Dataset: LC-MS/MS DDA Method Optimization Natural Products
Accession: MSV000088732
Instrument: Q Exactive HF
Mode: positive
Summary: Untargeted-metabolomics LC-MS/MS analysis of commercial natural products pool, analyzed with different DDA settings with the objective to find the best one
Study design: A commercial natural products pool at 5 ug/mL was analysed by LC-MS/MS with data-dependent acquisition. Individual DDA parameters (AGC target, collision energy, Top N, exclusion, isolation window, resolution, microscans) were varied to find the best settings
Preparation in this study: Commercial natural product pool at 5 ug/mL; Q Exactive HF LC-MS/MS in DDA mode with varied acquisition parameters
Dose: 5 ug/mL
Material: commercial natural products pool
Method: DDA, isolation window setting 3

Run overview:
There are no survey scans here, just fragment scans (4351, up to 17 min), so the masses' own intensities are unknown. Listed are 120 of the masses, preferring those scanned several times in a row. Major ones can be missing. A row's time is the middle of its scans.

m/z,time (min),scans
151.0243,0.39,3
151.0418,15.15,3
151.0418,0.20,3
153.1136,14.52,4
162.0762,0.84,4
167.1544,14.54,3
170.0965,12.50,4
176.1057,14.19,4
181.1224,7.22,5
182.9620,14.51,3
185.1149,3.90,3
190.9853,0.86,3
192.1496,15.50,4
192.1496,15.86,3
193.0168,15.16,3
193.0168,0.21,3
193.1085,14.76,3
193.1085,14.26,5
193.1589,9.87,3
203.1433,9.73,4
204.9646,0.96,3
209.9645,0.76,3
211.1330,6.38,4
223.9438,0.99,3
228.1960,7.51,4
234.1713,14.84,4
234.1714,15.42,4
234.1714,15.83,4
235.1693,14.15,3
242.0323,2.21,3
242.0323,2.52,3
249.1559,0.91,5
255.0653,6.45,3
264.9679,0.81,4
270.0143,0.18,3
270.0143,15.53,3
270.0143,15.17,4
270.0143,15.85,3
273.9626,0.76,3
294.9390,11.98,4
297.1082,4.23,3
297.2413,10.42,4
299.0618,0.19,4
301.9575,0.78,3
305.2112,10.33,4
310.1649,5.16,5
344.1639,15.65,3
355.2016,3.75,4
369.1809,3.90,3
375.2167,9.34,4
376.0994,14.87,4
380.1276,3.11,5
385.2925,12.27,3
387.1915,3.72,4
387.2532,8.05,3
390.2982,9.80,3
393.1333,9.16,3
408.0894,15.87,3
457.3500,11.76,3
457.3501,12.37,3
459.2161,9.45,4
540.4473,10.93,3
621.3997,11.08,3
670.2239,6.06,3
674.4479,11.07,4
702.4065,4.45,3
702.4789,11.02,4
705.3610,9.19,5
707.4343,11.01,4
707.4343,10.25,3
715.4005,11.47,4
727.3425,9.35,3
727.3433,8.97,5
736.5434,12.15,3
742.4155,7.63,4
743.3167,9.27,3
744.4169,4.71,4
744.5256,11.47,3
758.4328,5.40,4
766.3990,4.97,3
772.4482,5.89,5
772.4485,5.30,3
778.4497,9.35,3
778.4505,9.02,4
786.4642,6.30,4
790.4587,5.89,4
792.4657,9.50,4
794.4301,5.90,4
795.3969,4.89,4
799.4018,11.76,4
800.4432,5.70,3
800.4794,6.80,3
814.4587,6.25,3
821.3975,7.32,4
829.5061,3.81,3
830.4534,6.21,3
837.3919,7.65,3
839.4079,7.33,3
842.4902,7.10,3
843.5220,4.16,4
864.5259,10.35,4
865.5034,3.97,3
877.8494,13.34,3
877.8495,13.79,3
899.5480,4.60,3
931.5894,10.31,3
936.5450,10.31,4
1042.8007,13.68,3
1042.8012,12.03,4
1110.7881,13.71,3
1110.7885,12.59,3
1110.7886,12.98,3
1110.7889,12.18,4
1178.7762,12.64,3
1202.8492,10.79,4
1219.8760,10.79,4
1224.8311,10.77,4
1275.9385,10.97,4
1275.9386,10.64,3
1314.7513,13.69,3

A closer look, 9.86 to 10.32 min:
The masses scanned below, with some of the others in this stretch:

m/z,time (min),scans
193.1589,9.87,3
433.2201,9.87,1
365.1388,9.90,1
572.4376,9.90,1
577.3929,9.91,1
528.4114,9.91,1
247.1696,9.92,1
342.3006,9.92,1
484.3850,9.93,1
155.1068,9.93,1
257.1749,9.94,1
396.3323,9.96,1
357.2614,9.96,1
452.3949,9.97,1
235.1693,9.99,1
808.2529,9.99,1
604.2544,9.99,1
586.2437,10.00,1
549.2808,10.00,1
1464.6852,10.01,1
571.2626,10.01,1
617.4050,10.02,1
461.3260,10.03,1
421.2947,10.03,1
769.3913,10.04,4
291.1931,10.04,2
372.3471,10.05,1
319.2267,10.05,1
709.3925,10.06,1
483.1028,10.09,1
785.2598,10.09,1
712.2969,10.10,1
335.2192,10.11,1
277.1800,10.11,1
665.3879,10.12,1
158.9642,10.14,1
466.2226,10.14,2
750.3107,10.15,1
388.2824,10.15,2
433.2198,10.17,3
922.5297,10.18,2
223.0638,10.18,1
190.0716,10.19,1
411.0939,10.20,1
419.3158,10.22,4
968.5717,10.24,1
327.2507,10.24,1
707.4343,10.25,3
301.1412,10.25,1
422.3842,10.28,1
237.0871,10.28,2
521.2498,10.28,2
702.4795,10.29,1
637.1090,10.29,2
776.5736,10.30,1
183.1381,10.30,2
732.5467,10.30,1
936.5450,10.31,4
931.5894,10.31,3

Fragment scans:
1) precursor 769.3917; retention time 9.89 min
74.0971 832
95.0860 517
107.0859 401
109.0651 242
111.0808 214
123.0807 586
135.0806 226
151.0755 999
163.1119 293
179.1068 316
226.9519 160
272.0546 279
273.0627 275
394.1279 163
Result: Ion C41H57N2O12+, likely [M+H]+ of C41H56N2O12; structure open.
Peak formulas, by exact mass:
74.0971: C4H12N+
95.0860: C7H11+
107.0859: C8H11+
109.0651: C7H9O+
111.0808: C7H11O+
123.0807: C8H11O+
135.0806: C9H11O+
151.0755: C9H11O2+
163.1119: C11H15O+
179.1068: C11H15O2+
Possible structures for C41H56N2O12 [M+H]+ (probability):
29% CCN(CC)C(=O)COc1cc2c(O)c3c(O)c(C)c4c(c13)C(=O)C(C)(OC=CC(OC)C(C)C(O)C(C)C(O)C(C)C(O)C(C)C=CC=C(C)C(=O)N2)O4
7% CCCNCc1c2c(O)c3c(O)c(C)c4c(c3c1O)C(=O)C(C)(OC=CC(OC)C(C)C(OC(C)=O)C(C)C(O)C(C)C(O)C(C)C=CC=C(C)C(=O)N2)O4
64% not listed

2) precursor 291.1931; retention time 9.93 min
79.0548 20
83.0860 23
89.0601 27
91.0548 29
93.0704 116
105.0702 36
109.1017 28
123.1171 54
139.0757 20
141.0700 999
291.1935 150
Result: Best ion formula, uncertain: C16H28NaO3+.

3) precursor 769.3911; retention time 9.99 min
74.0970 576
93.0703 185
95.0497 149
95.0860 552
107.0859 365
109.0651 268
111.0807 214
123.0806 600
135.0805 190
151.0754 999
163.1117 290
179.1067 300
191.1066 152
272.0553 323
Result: Ion C41H57N2O12+, likely [M+H]+ of C41H56N2O12; structure open.
Peak formulas, by exact mass:
74.0970: C4H12N+
93.0703: C7H9+
95.0497: C6H7O+
95.0860: C7H11+
107.0859: C8H11+
109.0651: C7H9O+
111.0807: C7H11O+
123.0806: C8H11O+
135.0805: C9H11O+
151.0754: C9H11O2+
163.1117: C11H15O+
179.1067: C11H15O2+
191.1066: C12H15O2+
272.0553: C14H10NO5+
Possible structures for C41H56N2O12 [M+H]+ (probability):
29% CCN(CC)C(=O)COc1cc2c(O)c3c(O)c(C)c4c(c13)C(=O)C(C)(OC=CC(OC)C(C)C(O)C(C)C(O)C(C)C(O)C(C)C=CC=C(C)C(=O)N2)O4
7% CCCNCc1c2c(O)c3c(O)c(C)c4c(c3c1O)C(=O)C(C)(OC=CC(OC)C(C)C(OC(C)=O)C(C)C(O)C(C)C(O)C(C)C=CC=C(C)C(=O)N2)O4
64% not listed

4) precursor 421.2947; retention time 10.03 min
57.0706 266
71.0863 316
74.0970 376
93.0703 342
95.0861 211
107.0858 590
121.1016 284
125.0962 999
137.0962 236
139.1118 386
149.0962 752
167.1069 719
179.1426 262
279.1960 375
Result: Best ion formula, uncertain: C25H41O5+.
Peak formulas, by exact mass:
57.0706: C4H9+
71.0863: C5H11+
93.0703: C7H9+
95.0861: C7H11+
107.0858: C8H11+
121.1016: C9H13+
125.0962: C8H13O+
137.0962: C9H13O+
139.1118: C9H15O+
149.0962: C10H13O+
167.1069: C10H15O2+
179.1426: C12H19O+
279.1960: C17H27O3+

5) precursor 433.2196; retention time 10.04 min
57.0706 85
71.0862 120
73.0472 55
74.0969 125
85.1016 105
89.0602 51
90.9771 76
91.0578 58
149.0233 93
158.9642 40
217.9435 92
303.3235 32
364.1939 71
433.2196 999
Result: Best ion formula, uncertain: C22H34NaO7+. A better scan would help confirm this.

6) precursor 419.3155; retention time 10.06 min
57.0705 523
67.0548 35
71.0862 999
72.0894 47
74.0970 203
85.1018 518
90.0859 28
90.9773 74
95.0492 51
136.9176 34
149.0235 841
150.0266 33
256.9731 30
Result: Ion C26H43O4+, likely [M+H]+ of C26H42O4; structure open. Class: Benzene and substituted derivatives.
Peak formulas, by exact mass:
57.0705: C4H9+
71.0862: C5H11+
85.1018: C6H13+
95.0492: C6H7O+
149.0235: C8H5O3+

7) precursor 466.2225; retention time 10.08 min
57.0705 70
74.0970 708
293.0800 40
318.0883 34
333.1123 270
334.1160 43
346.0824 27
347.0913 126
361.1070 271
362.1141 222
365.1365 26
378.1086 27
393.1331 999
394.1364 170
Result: Ion C27H32NO6+, likely [M+H]+ of C27H31NO6; structure open.
Peak formulas, by exact mass:
57.0705: C4H9+
74.0970: C4H12N+
333.1123: C21H17O4+
393.1331: C23H21O6+ (C4H11N lost)

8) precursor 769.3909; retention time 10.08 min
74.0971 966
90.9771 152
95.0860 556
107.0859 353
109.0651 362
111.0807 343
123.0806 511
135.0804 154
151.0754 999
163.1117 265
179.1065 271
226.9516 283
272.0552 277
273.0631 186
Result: Ion C41H57N2O12+, likely [M+H]+ of C41H56N2O12; structure open.
Peak formulas, by exact mass:
74.0971: C4H12N+
95.0860: C7H11+
107.0859: C8H11+
109.0651: C7H9O+
111.0807: C7H11O+
123.0806: C8H11O+
135.0804: C9H11O+
151.0754: C9H11O2+
163.1117: C11H15O+
179.1065: C11H15O2+
272.0552: C14H10NO5+
273.0631: C14H11NO5+•
Possible structures for C41H56N2O12 [M+H]+ (probability):
29% CCN(CC)C(=O)COc1cc2c(O)c3c(O)c(C)c4c(c13)C(=O)C(C)(OC=CC(OC)C(C)C(O)C(C)C(O)C(C)C(O)C(C)C=CC=C(C)C(=O)N2)O4
7% CCCNCc1c2c(O)c3c(O)c(C)c4c(c3c1O)C(=O)C(C)(OC=CC(OC)C(C)C(OC(C)=O)C(C)C(O)C(C)C(O)C(C)C=CC=C(C)C(=O)N2)O4
64% not listed

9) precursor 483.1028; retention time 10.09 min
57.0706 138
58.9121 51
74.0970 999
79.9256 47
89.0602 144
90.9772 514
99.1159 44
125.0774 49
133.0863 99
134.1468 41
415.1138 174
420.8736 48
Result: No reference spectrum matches. No confident formula. Low-mass fragments fit 133.0863 C6H13O3+, 89.0602 C4H9O2+, 74.0970 C4H12N+.

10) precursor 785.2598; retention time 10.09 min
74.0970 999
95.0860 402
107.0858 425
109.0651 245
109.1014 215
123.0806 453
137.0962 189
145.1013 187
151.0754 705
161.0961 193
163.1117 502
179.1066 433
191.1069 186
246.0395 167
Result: Best ion formula, uncertain: C46H41O12+. Another ion of the same compound would help confirm this.
Peak formulas, by exact mass:
95.0860: C7H11+
107.0858: C8H11+
109.0651: C7H9O+
109.1014: C8H13+
123.0806: C8H11O+
137.0962: C9H13O+
145.1013: C11H13+
151.0754: C9H11O2+
161.0961: C11H13O+
163.1117: C11H15O+
179.1066: C11H15O2+
191.1069: C12H15O2+

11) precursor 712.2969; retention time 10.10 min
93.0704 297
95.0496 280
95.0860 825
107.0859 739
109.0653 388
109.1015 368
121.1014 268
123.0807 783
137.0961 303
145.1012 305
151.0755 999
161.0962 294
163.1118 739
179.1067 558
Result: Best ion formula, uncertain: C37H46NO13+.
Peak formulas, by exact mass:
93.0704: C7H9+
95.0496: C6H7O+
95.0860: C7H11+
107.0859: C8H11+
109.0653: C7H9O+
109.1015: C8H13+
121.1014: C9H13+
123.0807: C8H11O+
137.0961: C9H13O+
145.1012: C11H13+
151.0755: C9H11O2+
161.0962: C11H13O+
163.1118: C11H15O+
179.1067: C11H15O2+
Possible structures for C37H45NO13 [M+H]+ (probability):
10% 3-hydroxyrifamycin S, COC1C=COC2(C)Oc3c(C)c(O)c4c(c3C2=O)C(=O)C(=O)C(=C4O)NC(=O)C(C)=CC=CC(C)C(O)C(C)C(O)C(C)C(OC(C)=O)C1C
90% not listed

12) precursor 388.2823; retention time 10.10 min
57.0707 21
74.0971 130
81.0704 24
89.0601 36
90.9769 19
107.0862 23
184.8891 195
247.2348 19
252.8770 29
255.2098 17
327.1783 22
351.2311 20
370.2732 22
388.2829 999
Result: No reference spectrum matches. No confident formula. Neutral losses: H2O to 370.2732. Low-mass fragments fit 107.0862 C8H11+, 89.0601 C4H9O2+, 81.0704 C6H9+.

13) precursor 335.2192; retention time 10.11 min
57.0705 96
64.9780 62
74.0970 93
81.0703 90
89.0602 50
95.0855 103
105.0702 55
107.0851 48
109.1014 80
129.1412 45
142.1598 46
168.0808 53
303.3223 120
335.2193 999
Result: Best ion formula, uncertain: C18H32NaO4+. The call may need more than this one scan.
Peak formulas, by exact mass:
57.0705: C4H9+
81.0703: C6H9+
95.0855: C7H11+
105.0702: C8H9+
107.0851: C8H11+
109.1014: C8H13+
335.2193: C18H32NaO4+ (precursor)

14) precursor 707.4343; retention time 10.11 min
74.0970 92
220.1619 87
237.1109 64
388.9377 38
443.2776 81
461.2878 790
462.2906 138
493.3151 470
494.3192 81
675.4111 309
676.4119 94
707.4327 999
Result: Ion C37H64NaO11+, likely [M+Na]+ of C37H64O11; structure open. Class: Fatty Acyls.
Peak formulas, by exact mass:
237.1109: C11H18NaO4+
443.2776: C25H40NaO5+
461.2878: C25H42NaO6+
493.3151: C26H46NaO7+
675.4111: C36H60NaO10+ (CH4O lost)
707.4327: C37H64NaO11+ (precursor)
Possible structures for C37H64O11 [M+Na]+ (probability):
12% CCC1(C2OC(C3OC(CO)(OC)C(C)CC3C)CC2C)CCC(C2(C)CCC3(CC(O)C(C)C(C(C)C(OC)C(C)C(=O)O)O3)O2)O1
8% CCC1(C2OC(C3OC(O)(CO)C(C)CC3C)CC2C)CCC(C2(C)CCC3(CC(O)C(C)C(C(C)C(OC)C(C)C(=O)OC)O3)O2)O1
5% CCC1(C2CCC(CC)(C3OC(C4OC(O)(CO)C(C)CC4C)CC3C)O2)CCC2(CC(O)C(C)C(C(C)C(OC)C(C)C(=O)O)O2)O1
75% not listed

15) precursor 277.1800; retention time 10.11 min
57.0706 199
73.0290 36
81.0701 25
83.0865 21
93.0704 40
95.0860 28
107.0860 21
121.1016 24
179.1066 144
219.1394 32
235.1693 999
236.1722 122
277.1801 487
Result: Ion C17H25O3+, likely [M+H]+ of C17H24O3; structure open.
Peak formulas, by exact mass:
57.0706: C4H9+
93.0704: C7H9+
179.1066: C11H15O2+ (C6H10O lost)
235.1693: C15H23O2+ (C2H2O lost)
277.1801: C17H25O3+ (precursor)
Possible structures for C17H24O3 [M+H]+ (probability):
34% (2,6-ditert-butyl-4-formylphenyl) acetate, CC(=O)Oc1c(C(C)(C)C)cc(C=O)cc1C(C)(C)C
5% (2,4-ditert-butyl-6-formylphenyl) acetate, CC(=O)Oc1c(C=O)cc(C(C)(C)C)cc1C(C)(C)C
3% (3,6-ditert-butyl-2-formylphenyl) acetate, CC(=O)Oc1c(C(C)(C)C)ccc(C(C)(C)C)c1C=O
3% CC(=O)OC=C1C=C(C(C)(C)C)C(=O)C(C(C)(C)C)=C1
55% not listed

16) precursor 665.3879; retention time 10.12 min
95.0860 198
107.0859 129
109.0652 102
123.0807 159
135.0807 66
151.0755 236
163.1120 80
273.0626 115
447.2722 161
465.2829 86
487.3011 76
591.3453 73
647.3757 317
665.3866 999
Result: Ion C34H58NaO11+, likely [M+Na]+ of C34H58O11; structure open.
Peak formulas, by exact mass:
95.0860: C7H11+
107.0859: C8H11+
109.0652: C7H9O+
123.0807: C8H11O+
135.0807: C9H11O+
151.0755: C9H11O2+
163.1120: C11H15O+
447.2722: C24H40NaO6+
465.2829: C24H42NaO7+
665.3866: C34H58NaO11+ (precursor)
Possible structures for C34H58O11 [M+Na]+ (probability):
7% 3-O-Demethylmonensin B, CC1CC(C)C(O)(CO)OC1C1CC(C)C(C2(C)CCC(C3(C)CCC4(CC(O)C(C)C(C(C)C(O)C(C)C(=O)O)O4)O3)O2)O1
3% 2-Demethylmonensin B, COC(CC(=O)O)C(C)C1OC2(CCC(C)(C3CCC(C)(C4OC(C5OC(O)(CO)C(C)CC5C)CC4C)O3)O2)CC(O)C1C
90% not listed

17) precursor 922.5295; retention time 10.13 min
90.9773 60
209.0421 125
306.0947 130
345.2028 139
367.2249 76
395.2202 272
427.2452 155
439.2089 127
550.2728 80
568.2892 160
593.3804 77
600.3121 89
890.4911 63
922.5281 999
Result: Ion C50H77NNaO13+, likely [M+Na]+ of C50H77NO13; structure open.
Peak formulas, by exact mass:
209.0421: C8H10NaO5+
306.0947: C13H17NNaO6+
367.2249: C22H32NaO3+
395.2202: C23H32NaO4+
427.2452: C24H36NaO5+
439.2089: C24H32NaO6+
568.2892: C30H43NNaO8+
600.3121: C28H49NaO12+•
922.5281: C50H77NNaO13+ (precursor)
Possible structures for C50H77NO13 [M+Na]+ (probability):
28% COC1CC(CC(C)C2CC(=O)C(C)C=C(C)C(O)C(OC)C(=O)C(C)CC(C)C=CC=CC=C(C)C(O)CC3CCC(C)C(O)(O3)C(=O)C(=O)N3CCCCC3C(=O)O2)CCC1O
11% COC1CC2CCC(C)C(O)(O2)C(=O)C(=O)N2CCCCC2C(=O)OC(C(C)CC2CCC(O)C(OC)C2)CC(=O)C(C)C=C(C)C(O)C(O)C(=O)C(C)CC(C)C=CC=CC=C1C
4% COC1CC2CCC(C)C(O)(O2)C(=O)C(=O)N2CCCCC2C(=O)OC(C(C)CC2CCC(O)C(O)C2)CC(=O)C(C)=CC(C)C(O)C(OC)C(=O)C(C)CC(C)C=CC=CC=C1C
4% COC1C=CC=CC=CC(C)CC(C)C(=O)C(OC)C(O)C(C)=CC(C)C(=O)CC(C(C)CC2CCC(O)C(OC)C2)OC(=O)C2CCCCN2C(=O)C(=O)C2(O)OC(CCC2C)C1
3% COC1CC2CCC(C)C(O)(O2)C(=O)C(=O)N2CCCC2C(=O)OC(C(C)CC2CCC(O)C(OC)C2)CC(=O)C(C)C=C(C)C(O)C(OC)C(=O)C(C)CC(C)C=CC=CC=C1C
50% not listed

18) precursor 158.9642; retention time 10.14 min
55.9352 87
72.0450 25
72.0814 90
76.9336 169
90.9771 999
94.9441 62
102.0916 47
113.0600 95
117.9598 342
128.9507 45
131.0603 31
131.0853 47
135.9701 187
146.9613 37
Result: Likely salt cluster ion.

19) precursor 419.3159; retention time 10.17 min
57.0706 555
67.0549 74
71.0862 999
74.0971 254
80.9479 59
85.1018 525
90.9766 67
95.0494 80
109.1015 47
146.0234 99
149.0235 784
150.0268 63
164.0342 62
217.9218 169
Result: Ion C26H43O4+, likely [M+H]+ of C26H42O4; structure open. Class: Benzene and substituted derivatives.
Peak formulas, by exact mass:
57.0706: C4H9+
67.0549: C5H7+
71.0862: C5H11+
85.1018: C6H13+
95.0494: C6H7O+
109.1015: C8H13+
149.0235: C8H5O3+

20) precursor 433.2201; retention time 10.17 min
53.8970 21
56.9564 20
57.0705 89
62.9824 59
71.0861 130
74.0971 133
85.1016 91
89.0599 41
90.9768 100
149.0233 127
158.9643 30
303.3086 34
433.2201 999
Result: The ion is C22H34NaO7+. A better scan would help confirm this.
Peak formulas, by exact mass:
57.0705: C4H9+
71.0861: C5H11+
85.1016: C6H13+
89.0599: C4H9O2+
149.0233: C8H5O3+
433.2201: C22H34NaO7+ (precursor)

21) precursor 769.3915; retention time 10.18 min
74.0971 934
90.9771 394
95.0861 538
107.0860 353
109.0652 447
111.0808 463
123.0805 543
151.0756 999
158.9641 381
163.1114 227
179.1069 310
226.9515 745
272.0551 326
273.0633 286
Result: Ion C41H57N2O12+, likely [M+H]+ of C41H56N2O12; structure open.
Peak formulas, by exact mass:
74.0971: C4H12N+
95.0861: C7H11+
107.0860: C8H11+
109.0652: C7H9O+
111.0808: C7H11O+
123.0805: C8H11O+
151.0756: C9H11O2+
163.1114: C11H15O+
179.1069: C11H15O2+
272.0551: C14H10NO5+
273.0633: C14H11NO5+•
Possible structures for C41H56N2O12 [M+H]+ (probability):
29% CCN(CC)C(=O)COc1cc2c(O)c3c(O)c(C)c4c(c13)C(=O)C(C)(OC=CC(OC)C(C)C(O)C(C)C(O)C(C)C(O)C(C)C=CC=C(C)C(=O)N2)O4
7% CCCNCc1c2c(O)c3c(O)c(C)c4c(c3c1O)C(=O)C(C)(OC=CC(OC)C(C)C(OC(C)=O)C(C)C(O)C(C)C(O)C(C)C=CC=C(C)C(=O)N2)O4
64% not listed

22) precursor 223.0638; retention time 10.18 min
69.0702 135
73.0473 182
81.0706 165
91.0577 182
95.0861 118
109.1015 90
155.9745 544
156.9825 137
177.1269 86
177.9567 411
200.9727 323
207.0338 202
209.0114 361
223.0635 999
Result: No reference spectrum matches. No confident formula. Low-mass fragments fit 95.0861 C7H11+, 69.0702 C5H9+.

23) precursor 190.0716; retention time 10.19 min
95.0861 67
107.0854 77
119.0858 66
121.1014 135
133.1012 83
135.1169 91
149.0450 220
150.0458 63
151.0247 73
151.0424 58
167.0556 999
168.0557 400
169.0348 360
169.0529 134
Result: Likely siloxane background ion.

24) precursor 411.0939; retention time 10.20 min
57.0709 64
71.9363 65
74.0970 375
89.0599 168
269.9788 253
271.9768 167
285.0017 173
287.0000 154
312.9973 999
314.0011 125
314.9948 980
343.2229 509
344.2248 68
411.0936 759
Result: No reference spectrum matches. No confident formula. Low-mass fragments fit 89.0599 C4H9O2+, 74.0970 C4H12N+.

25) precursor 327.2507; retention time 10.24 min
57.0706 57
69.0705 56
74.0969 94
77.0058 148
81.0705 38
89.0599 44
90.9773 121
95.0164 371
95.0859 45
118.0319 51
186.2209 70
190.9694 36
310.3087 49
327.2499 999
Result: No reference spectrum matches. No confident formula. Low-mass fragments fit 95.0859 C7H11+, 89.0599 C4H9O2+, 81.0705 C6H9+, 74.0969 C4H12N+, 69.0705 C5H9+.

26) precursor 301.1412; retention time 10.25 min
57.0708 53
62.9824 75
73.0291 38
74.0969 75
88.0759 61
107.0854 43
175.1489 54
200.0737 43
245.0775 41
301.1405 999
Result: Best ion formula, uncertain: C16H22NaO4+.

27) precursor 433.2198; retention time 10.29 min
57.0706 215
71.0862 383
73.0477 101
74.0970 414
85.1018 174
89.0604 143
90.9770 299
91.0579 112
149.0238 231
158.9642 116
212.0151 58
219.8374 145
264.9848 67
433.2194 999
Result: The ion is C22H34NaO7+. A better scan would help confirm this.

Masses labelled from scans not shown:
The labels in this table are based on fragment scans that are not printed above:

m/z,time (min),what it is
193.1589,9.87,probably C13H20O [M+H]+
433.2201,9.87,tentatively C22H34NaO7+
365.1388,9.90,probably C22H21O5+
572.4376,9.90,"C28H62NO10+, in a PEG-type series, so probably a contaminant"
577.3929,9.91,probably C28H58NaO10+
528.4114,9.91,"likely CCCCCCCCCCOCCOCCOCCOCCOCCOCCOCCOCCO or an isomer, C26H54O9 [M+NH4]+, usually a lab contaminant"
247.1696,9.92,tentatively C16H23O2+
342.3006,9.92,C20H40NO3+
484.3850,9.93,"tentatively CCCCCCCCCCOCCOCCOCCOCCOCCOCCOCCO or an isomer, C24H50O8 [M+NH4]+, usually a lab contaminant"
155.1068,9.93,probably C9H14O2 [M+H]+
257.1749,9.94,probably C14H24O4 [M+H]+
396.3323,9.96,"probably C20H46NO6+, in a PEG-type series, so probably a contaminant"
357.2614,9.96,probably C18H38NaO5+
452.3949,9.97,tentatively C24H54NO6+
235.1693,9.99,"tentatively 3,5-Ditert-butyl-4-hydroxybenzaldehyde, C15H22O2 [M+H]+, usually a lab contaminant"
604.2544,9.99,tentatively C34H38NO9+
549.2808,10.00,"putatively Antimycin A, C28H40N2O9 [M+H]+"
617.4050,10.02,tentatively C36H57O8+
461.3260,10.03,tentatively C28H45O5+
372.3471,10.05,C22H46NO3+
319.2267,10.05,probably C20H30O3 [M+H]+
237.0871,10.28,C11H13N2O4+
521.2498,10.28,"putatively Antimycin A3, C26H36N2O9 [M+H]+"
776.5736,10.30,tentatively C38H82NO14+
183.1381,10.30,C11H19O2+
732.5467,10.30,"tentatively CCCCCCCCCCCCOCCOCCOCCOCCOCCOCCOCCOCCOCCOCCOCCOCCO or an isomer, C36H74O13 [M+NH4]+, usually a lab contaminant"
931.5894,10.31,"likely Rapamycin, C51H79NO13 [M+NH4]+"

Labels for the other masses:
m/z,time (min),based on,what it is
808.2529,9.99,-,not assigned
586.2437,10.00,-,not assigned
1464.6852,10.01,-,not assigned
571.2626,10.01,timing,probably [M+Na]+ of the molecule that gives 549.2808 (putatively Antimycin A)
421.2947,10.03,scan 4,tentatively C25H41O5+
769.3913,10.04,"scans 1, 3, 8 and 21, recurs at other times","probably C41H56N2O12 [M+H]+ (perhaps background, or a peak's tail)"
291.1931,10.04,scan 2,tentatively C16H28NaO3+
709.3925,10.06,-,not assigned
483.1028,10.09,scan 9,not assigned
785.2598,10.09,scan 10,tentatively C46H41O12+
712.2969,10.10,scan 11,tentatively C37H46NO13+
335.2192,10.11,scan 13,tentatively C18H32NaO4+
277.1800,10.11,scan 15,probably C17H24O3 [M+H]+
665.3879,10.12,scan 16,probably C34H58O11 [M+Na]+
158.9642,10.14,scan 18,probably a salt cluster ion
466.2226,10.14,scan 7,probably C27H31NO6 [M+H]+
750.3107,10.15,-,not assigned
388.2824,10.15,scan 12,not assigned
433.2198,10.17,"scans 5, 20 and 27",tentatively C22H34NaO7+
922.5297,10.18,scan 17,probably C50H77NO13 [M+Na]+
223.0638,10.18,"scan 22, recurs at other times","not assigned (perhaps background, or a peak's tail)"
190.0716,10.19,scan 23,probably a siloxane background ion
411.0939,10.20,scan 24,not assigned
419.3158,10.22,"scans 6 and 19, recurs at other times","probably C26H42O4 [M+H]+ (perhaps background, or a peak's tail)"
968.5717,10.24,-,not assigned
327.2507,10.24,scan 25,not assigned
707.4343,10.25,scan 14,probably C37H64O11 [M+Na]+
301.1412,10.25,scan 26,tentatively C16H22NaO4+
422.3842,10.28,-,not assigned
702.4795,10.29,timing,probably [M+NH4]+ of the molecule that gives 707.4343 (C37H64O11)
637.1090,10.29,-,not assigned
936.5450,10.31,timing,probably [M+Na]+ of the molecule that gives 931.5894 (likely Rapamycin)

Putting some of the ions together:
- At 10.00 min, 2 masses probably come from one molecule, putatively Antimycin A (C28H40N2O9): 549.2808 [M+H]+ and 571.2626 [M+Na]+.
- At 10.25 min, 2 masses probably come from one molecule, C37H64O11: 707.4343 [M+Na]+ and 702.4795 [M+NH4]+.
- At 10.31 min, 2 masses probably come from one molecule, likely Rapamycin (C51H79NO13): 931.5894 [M+NH4]+ and 936.5450 [M+Na]+.